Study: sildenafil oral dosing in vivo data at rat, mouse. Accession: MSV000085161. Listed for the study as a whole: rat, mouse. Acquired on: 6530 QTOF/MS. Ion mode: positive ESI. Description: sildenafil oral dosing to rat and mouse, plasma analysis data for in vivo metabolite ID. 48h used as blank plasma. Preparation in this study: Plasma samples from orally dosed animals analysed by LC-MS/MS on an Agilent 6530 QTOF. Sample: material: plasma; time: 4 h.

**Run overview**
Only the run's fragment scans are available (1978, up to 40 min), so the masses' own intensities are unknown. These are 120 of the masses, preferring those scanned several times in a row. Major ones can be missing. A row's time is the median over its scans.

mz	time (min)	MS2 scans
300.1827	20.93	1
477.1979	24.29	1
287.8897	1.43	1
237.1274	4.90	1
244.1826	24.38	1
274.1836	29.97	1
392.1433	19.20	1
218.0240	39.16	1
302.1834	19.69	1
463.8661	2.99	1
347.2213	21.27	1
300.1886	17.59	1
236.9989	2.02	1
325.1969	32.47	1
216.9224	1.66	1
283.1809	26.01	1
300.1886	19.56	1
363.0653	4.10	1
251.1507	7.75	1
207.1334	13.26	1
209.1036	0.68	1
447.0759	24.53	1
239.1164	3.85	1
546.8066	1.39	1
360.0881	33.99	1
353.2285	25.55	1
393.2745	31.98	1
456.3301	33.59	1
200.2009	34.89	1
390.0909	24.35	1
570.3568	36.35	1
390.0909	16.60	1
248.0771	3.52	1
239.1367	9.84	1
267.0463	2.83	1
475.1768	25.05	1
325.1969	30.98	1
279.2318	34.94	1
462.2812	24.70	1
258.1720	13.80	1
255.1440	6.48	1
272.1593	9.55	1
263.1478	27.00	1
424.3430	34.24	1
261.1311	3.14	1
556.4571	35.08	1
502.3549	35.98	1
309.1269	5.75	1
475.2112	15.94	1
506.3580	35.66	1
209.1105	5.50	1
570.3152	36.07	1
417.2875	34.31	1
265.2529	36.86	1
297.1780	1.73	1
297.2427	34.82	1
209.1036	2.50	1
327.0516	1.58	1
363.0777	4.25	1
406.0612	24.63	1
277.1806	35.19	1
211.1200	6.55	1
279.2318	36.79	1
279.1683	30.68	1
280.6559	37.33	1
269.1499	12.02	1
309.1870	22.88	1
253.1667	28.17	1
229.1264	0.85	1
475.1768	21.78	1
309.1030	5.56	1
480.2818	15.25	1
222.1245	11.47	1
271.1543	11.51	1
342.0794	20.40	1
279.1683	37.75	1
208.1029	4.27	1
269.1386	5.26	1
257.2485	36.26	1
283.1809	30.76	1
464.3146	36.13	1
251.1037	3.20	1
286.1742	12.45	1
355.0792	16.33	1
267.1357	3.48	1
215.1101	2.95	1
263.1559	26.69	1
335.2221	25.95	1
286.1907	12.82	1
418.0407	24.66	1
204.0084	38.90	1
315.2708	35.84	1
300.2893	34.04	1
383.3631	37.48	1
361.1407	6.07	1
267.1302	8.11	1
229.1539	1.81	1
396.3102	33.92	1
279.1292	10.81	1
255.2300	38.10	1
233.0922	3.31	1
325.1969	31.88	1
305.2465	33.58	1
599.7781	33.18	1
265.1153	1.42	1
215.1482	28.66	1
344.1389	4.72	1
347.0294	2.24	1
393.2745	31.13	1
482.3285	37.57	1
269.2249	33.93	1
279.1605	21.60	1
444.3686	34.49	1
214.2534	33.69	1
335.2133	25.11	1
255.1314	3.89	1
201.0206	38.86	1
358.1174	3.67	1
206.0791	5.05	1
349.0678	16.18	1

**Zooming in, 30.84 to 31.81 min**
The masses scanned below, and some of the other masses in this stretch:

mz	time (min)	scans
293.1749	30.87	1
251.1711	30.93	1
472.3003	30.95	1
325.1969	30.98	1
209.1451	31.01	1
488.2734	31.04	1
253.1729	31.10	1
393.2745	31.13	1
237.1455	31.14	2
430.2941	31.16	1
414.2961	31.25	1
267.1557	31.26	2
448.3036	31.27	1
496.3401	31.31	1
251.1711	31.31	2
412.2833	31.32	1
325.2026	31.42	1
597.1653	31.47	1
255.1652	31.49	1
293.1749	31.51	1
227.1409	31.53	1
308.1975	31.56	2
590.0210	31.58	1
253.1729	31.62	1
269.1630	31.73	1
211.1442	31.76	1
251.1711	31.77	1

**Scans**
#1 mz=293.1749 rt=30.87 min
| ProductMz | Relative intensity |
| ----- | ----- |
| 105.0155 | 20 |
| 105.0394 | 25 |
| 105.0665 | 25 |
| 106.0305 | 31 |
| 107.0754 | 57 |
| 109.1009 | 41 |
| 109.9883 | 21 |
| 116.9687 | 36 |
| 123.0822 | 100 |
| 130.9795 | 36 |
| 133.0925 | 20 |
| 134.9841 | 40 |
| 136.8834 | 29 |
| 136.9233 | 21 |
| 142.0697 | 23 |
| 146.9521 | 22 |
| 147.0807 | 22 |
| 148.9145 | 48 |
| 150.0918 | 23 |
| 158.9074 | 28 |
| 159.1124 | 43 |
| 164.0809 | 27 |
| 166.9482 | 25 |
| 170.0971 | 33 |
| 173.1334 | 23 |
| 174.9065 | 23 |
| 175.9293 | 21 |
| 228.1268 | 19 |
Ion formula probably C17H25O4+. Some main peaks are unassigned, so the spectrum may be mixed.

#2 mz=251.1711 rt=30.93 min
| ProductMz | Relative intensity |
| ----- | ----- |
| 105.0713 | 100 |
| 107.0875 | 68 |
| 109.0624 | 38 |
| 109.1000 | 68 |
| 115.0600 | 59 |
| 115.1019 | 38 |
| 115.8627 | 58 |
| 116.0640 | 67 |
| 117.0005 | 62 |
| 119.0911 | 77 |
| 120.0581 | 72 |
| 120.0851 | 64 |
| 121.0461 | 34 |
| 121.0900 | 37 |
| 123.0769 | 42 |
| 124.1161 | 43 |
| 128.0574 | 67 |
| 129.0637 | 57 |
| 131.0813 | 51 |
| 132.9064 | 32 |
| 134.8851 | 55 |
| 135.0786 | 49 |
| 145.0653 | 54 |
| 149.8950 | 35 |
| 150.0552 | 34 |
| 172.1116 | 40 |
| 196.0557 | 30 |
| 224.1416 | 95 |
Fragments with one fitting formula: 131.0813 C5H11N2O2+.

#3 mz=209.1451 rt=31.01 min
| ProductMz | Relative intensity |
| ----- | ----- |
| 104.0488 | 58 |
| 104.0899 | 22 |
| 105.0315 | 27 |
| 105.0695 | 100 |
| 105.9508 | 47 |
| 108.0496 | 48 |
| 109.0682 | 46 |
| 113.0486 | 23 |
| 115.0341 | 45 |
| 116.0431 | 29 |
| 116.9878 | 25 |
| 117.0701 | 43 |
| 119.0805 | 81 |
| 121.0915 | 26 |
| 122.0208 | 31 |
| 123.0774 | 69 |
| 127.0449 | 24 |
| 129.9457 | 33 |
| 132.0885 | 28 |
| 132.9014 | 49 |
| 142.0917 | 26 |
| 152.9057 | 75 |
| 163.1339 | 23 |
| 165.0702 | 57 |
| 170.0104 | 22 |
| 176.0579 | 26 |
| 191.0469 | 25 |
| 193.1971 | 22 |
Unknown.

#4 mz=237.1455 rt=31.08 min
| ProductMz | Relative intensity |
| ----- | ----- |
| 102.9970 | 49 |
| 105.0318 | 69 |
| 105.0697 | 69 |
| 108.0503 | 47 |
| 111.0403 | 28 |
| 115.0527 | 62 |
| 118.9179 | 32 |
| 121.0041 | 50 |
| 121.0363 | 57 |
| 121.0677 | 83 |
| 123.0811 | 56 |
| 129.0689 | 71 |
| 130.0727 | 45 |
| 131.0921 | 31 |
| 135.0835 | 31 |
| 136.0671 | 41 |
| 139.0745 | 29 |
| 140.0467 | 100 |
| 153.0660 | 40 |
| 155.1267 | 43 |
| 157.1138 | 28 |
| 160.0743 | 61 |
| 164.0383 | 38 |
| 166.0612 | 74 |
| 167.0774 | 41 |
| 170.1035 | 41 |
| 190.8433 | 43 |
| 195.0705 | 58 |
Fragments with one fitting formula: 170.1035 C6H12N5O+.

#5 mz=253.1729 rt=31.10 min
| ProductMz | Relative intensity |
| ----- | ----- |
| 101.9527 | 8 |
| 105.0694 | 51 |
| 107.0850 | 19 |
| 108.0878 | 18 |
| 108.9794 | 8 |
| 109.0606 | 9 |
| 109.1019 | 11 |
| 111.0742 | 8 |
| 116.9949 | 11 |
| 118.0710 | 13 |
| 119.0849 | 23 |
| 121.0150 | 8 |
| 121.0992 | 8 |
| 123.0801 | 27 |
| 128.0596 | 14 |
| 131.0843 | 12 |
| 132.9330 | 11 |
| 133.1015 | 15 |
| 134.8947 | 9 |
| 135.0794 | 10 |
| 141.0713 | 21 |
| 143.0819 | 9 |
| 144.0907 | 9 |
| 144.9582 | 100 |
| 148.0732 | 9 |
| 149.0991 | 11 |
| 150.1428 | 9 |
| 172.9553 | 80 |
Fragments with one fitting formula: 133.1015 C10H13+.

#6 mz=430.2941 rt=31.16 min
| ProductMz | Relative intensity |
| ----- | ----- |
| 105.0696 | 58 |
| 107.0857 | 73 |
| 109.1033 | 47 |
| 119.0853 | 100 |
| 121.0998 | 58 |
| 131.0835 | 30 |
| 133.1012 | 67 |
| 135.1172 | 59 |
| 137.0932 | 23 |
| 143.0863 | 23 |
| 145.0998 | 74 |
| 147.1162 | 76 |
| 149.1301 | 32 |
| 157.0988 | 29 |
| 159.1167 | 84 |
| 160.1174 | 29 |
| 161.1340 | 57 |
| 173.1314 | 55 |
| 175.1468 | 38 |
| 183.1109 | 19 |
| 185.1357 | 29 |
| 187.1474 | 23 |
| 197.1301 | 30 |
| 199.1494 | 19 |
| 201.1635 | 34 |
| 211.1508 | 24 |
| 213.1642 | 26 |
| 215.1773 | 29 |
Fragments with one fitting formula: 159.1167 C12H15+, 135.1172 C10H15+, 133.1012 C10H13+, 119.0853 C9H11+, 107.0857 C8H11+, 105.0696 C8H9+.

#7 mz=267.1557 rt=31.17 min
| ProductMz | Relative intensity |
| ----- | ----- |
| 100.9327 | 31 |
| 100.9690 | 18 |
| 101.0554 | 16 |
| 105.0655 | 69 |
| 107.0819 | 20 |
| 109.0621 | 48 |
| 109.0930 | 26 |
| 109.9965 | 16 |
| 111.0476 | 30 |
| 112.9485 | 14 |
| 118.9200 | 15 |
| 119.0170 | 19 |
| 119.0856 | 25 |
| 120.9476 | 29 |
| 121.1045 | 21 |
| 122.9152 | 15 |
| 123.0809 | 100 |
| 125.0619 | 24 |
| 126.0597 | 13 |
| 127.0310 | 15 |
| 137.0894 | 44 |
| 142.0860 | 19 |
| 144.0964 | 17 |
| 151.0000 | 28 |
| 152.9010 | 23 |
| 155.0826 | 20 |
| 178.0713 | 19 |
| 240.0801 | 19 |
Fragments with one fitting formula: 107.0819 C3H11N2O2+, 105.0655 C3H9N2O2+.

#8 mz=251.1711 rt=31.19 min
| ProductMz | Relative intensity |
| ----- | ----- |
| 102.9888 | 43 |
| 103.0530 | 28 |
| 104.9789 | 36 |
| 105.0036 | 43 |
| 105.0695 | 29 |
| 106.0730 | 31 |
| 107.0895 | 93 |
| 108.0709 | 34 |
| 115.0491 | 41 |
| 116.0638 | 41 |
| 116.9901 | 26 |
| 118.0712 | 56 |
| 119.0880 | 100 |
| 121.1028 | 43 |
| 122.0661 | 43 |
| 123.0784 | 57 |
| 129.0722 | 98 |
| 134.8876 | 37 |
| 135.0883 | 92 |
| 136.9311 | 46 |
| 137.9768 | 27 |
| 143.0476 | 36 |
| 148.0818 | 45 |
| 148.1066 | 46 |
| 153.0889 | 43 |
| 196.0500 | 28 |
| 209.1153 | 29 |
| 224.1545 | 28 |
No annotation.

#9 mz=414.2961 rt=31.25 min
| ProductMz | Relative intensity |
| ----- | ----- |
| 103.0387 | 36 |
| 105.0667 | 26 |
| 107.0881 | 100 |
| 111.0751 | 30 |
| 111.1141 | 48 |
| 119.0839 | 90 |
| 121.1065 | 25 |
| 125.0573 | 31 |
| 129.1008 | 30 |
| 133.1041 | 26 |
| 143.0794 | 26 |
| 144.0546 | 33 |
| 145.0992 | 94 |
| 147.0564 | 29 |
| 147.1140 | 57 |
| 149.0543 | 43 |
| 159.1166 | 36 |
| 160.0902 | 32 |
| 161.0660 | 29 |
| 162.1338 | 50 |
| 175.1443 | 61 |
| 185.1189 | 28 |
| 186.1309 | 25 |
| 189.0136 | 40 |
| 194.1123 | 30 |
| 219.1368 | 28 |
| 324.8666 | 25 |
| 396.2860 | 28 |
Precursor loses H2O to 396.2860. Fragments with one fitting formula: 159.1166 C12H15+, 103.0387 C4H7O3+.

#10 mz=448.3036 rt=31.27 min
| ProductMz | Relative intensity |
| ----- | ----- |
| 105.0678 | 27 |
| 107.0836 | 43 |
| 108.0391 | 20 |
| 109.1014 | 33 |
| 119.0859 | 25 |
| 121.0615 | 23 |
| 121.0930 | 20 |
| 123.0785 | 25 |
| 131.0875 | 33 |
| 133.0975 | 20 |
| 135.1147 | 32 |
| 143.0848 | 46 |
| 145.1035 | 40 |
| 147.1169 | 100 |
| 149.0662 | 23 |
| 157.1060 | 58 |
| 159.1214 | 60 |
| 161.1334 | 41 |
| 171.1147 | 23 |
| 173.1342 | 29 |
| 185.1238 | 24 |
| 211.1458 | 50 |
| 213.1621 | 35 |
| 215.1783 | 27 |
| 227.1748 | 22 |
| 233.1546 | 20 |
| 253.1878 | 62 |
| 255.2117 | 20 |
Fragments with one fitting formula: 147.1169 C11H15+, 133.0975 C5H13N2O2+, 119.0859 C9H11+, 109.1014 C8H13+.

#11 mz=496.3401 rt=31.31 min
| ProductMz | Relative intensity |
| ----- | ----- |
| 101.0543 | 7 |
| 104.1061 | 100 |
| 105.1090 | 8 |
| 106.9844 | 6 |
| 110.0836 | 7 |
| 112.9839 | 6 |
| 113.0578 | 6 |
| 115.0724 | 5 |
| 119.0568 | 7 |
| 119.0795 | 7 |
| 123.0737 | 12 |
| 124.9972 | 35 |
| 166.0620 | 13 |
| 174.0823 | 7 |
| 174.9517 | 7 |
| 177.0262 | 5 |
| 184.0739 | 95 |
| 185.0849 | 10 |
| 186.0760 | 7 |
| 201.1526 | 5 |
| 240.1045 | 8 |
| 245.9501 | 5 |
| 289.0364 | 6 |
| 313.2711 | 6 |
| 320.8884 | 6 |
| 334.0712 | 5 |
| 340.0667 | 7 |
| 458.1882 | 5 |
LPC 16:0, C24H50NO7P, [M+H]+; lysophosphatidylcholine by its class-specific fragments.
Peak assignments:
  104.1061: C5H14NO+
  166.0620: C5H13NO3P+
  184.0739: C5H15NO4P+

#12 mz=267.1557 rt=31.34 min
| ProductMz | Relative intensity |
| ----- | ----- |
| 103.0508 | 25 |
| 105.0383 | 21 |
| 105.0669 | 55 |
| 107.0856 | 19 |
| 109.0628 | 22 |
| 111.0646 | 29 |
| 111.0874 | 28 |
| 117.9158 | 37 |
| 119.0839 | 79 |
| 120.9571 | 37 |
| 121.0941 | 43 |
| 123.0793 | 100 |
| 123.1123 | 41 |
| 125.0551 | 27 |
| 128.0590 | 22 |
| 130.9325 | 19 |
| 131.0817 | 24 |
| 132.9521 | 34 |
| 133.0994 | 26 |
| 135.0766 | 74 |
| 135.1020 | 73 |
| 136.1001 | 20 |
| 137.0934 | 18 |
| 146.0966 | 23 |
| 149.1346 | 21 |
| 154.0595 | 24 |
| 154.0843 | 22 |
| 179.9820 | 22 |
Fragments with one fitting formula: 135.1020 C6H15O3+, 131.0817 C5H11N2O2+.

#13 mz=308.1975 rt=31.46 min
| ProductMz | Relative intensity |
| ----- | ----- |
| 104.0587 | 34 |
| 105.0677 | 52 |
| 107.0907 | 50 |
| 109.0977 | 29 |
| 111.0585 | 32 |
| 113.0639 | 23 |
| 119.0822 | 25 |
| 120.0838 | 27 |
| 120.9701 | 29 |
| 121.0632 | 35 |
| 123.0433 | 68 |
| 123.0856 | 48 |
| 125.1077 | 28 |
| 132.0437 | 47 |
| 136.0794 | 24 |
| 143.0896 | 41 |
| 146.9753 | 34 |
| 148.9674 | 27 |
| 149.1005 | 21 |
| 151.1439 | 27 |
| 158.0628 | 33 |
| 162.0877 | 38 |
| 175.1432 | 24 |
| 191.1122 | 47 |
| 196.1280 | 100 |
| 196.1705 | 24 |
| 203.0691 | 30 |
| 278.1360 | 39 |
Ion formula probably C16H26N3O3+. A better scan would help confirm this. Some main peaks are unassigned, so the spectrum may be mixed.

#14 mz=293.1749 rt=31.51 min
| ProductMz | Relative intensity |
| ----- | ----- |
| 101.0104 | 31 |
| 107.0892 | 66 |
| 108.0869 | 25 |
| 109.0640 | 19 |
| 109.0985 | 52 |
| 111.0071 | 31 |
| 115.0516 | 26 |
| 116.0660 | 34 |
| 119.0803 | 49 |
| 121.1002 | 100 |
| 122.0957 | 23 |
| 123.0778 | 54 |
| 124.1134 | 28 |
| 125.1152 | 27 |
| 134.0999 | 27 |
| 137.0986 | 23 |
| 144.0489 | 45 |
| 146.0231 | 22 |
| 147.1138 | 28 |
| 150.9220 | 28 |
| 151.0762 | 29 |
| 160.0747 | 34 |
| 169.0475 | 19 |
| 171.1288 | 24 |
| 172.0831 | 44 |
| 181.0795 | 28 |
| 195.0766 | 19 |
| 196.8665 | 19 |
Ion formula probably C17H25O4+. Some main peaks are unassigned, so the spectrum may be mixed.

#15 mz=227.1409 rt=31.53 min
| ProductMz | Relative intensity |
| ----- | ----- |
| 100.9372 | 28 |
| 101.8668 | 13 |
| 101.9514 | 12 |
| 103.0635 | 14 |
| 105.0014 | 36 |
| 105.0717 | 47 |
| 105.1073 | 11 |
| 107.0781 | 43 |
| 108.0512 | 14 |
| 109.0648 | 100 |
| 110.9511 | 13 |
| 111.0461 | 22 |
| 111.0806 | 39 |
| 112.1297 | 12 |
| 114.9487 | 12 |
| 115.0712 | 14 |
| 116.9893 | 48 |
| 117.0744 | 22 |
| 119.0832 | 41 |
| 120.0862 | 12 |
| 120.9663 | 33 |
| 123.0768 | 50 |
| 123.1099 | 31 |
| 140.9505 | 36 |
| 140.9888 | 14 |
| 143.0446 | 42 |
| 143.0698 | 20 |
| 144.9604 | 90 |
Fragments with one fitting formula: 111.0806 C7H11O+, 109.0648 C7H9O+.

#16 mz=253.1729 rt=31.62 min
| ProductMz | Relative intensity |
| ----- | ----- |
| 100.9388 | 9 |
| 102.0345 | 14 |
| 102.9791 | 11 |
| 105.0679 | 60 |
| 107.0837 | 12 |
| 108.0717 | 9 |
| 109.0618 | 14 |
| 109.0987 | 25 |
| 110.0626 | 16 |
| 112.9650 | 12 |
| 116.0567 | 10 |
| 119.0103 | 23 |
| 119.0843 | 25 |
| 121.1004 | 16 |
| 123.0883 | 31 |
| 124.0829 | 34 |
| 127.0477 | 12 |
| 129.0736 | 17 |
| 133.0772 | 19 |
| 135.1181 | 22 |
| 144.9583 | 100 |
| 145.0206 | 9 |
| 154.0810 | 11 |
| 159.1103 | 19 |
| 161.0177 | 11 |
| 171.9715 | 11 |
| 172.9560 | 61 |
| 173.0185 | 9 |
Unassigned.

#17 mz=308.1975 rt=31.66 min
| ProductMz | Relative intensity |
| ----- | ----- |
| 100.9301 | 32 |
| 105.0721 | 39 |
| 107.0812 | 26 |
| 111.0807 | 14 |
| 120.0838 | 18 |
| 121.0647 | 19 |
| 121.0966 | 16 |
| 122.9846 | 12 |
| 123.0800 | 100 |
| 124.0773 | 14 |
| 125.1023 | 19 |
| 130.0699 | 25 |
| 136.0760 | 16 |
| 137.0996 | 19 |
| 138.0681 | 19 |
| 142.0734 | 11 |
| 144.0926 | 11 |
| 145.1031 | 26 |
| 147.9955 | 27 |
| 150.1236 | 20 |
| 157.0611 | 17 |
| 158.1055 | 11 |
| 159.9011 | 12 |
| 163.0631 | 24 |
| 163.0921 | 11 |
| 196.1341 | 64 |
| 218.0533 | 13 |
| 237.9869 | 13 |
Fragments with one fitting formula: 157.0611 C6H9N2O3+, 150.1236 C5H16N3O2+, 136.0760 C8H10NO+, 121.0647 C8H9O+, 111.0807 C7H11O+, 107.0812 C3H11N2O2+. Commonly read as 136.0760 (tyrosine immonium), though other structures fit.

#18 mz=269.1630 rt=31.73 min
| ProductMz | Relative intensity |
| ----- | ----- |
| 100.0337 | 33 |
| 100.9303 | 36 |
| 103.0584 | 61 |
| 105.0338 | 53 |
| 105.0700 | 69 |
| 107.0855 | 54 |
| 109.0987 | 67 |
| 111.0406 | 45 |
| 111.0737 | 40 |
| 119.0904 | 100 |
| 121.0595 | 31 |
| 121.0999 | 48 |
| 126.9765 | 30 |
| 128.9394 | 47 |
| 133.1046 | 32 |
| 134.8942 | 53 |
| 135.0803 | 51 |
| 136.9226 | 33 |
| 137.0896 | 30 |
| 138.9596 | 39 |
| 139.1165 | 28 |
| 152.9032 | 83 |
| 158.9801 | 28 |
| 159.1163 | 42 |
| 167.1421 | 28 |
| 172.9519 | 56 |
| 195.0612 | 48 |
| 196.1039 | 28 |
Fragments with one fitting formula: 135.0803 C9H11O+, 107.0855 C8H11+, 105.0700 C8H9+.

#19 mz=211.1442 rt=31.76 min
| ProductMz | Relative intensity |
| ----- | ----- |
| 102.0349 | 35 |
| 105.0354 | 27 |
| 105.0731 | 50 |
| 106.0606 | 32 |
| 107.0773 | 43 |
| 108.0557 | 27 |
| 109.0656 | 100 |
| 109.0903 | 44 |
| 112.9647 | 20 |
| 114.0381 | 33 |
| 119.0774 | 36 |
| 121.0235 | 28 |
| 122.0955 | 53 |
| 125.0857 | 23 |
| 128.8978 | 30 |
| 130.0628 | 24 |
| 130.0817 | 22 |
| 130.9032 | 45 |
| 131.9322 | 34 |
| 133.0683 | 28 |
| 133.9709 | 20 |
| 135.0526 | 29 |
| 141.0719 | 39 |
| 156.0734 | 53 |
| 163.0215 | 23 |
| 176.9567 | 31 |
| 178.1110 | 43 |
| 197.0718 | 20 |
Ion formula probably C11H19N2O2+. Some main peaks are unassigned, so the spectrum may be mixed.

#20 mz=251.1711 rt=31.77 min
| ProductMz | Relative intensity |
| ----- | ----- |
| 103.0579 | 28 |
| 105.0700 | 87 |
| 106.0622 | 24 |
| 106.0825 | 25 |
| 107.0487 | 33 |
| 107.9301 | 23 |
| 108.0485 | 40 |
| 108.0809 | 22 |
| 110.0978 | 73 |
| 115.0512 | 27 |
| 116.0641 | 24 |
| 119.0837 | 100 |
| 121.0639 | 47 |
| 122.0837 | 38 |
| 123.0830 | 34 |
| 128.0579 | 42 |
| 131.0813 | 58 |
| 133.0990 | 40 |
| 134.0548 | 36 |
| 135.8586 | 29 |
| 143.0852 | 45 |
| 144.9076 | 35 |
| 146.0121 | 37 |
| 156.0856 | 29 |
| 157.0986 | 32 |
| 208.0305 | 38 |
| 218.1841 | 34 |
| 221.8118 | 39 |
Fragments with one fitting formula: 131.0813 C5H11N2O2+.

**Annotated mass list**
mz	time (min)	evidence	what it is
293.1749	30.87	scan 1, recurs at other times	tentatively C17H25O4+ (the spectrum may be mixed) (perhaps background, or a peak's tail)
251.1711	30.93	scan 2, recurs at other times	unlabelled (perhaps background, or a peak's tail)
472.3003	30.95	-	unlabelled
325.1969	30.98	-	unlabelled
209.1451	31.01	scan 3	unlabelled
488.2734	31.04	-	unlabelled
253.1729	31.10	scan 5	unlabelled
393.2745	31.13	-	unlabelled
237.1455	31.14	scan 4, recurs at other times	unlabelled (perhaps background, or a peak's tail)
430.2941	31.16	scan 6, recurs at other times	unlabelled (perhaps background, or a peak's tail)
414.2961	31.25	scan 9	unlabelled
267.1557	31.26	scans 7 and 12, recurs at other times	unlabelled (perhaps background, or a peak's tail)
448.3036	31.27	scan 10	unlabelled
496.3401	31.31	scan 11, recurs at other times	LPC 16:0, C24H50NO7P [M+H]+ (perhaps background, or a peak's tail)
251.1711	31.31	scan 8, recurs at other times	unlabelled (perhaps background, or a peak's tail)
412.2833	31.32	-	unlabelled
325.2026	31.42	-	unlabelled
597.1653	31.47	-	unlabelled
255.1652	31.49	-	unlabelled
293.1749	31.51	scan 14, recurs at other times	tentatively C17H25O4+ (the spectrum may be mixed) (perhaps background, or a peak's tail)
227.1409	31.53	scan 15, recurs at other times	unlabelled (perhaps background, or a peak's tail)
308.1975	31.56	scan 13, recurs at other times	tentatively C16H26N3O3+ (the spectrum may be mixed) (perhaps background, or a peak's tail)
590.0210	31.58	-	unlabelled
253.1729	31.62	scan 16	unlabelled
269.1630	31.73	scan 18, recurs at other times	unlabelled (perhaps background, or a peak's tail)
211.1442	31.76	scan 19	tentatively C11H19N2O2+ (the spectrum may be mixed)
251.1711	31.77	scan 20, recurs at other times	unlabelled (perhaps background, or a peak's tail)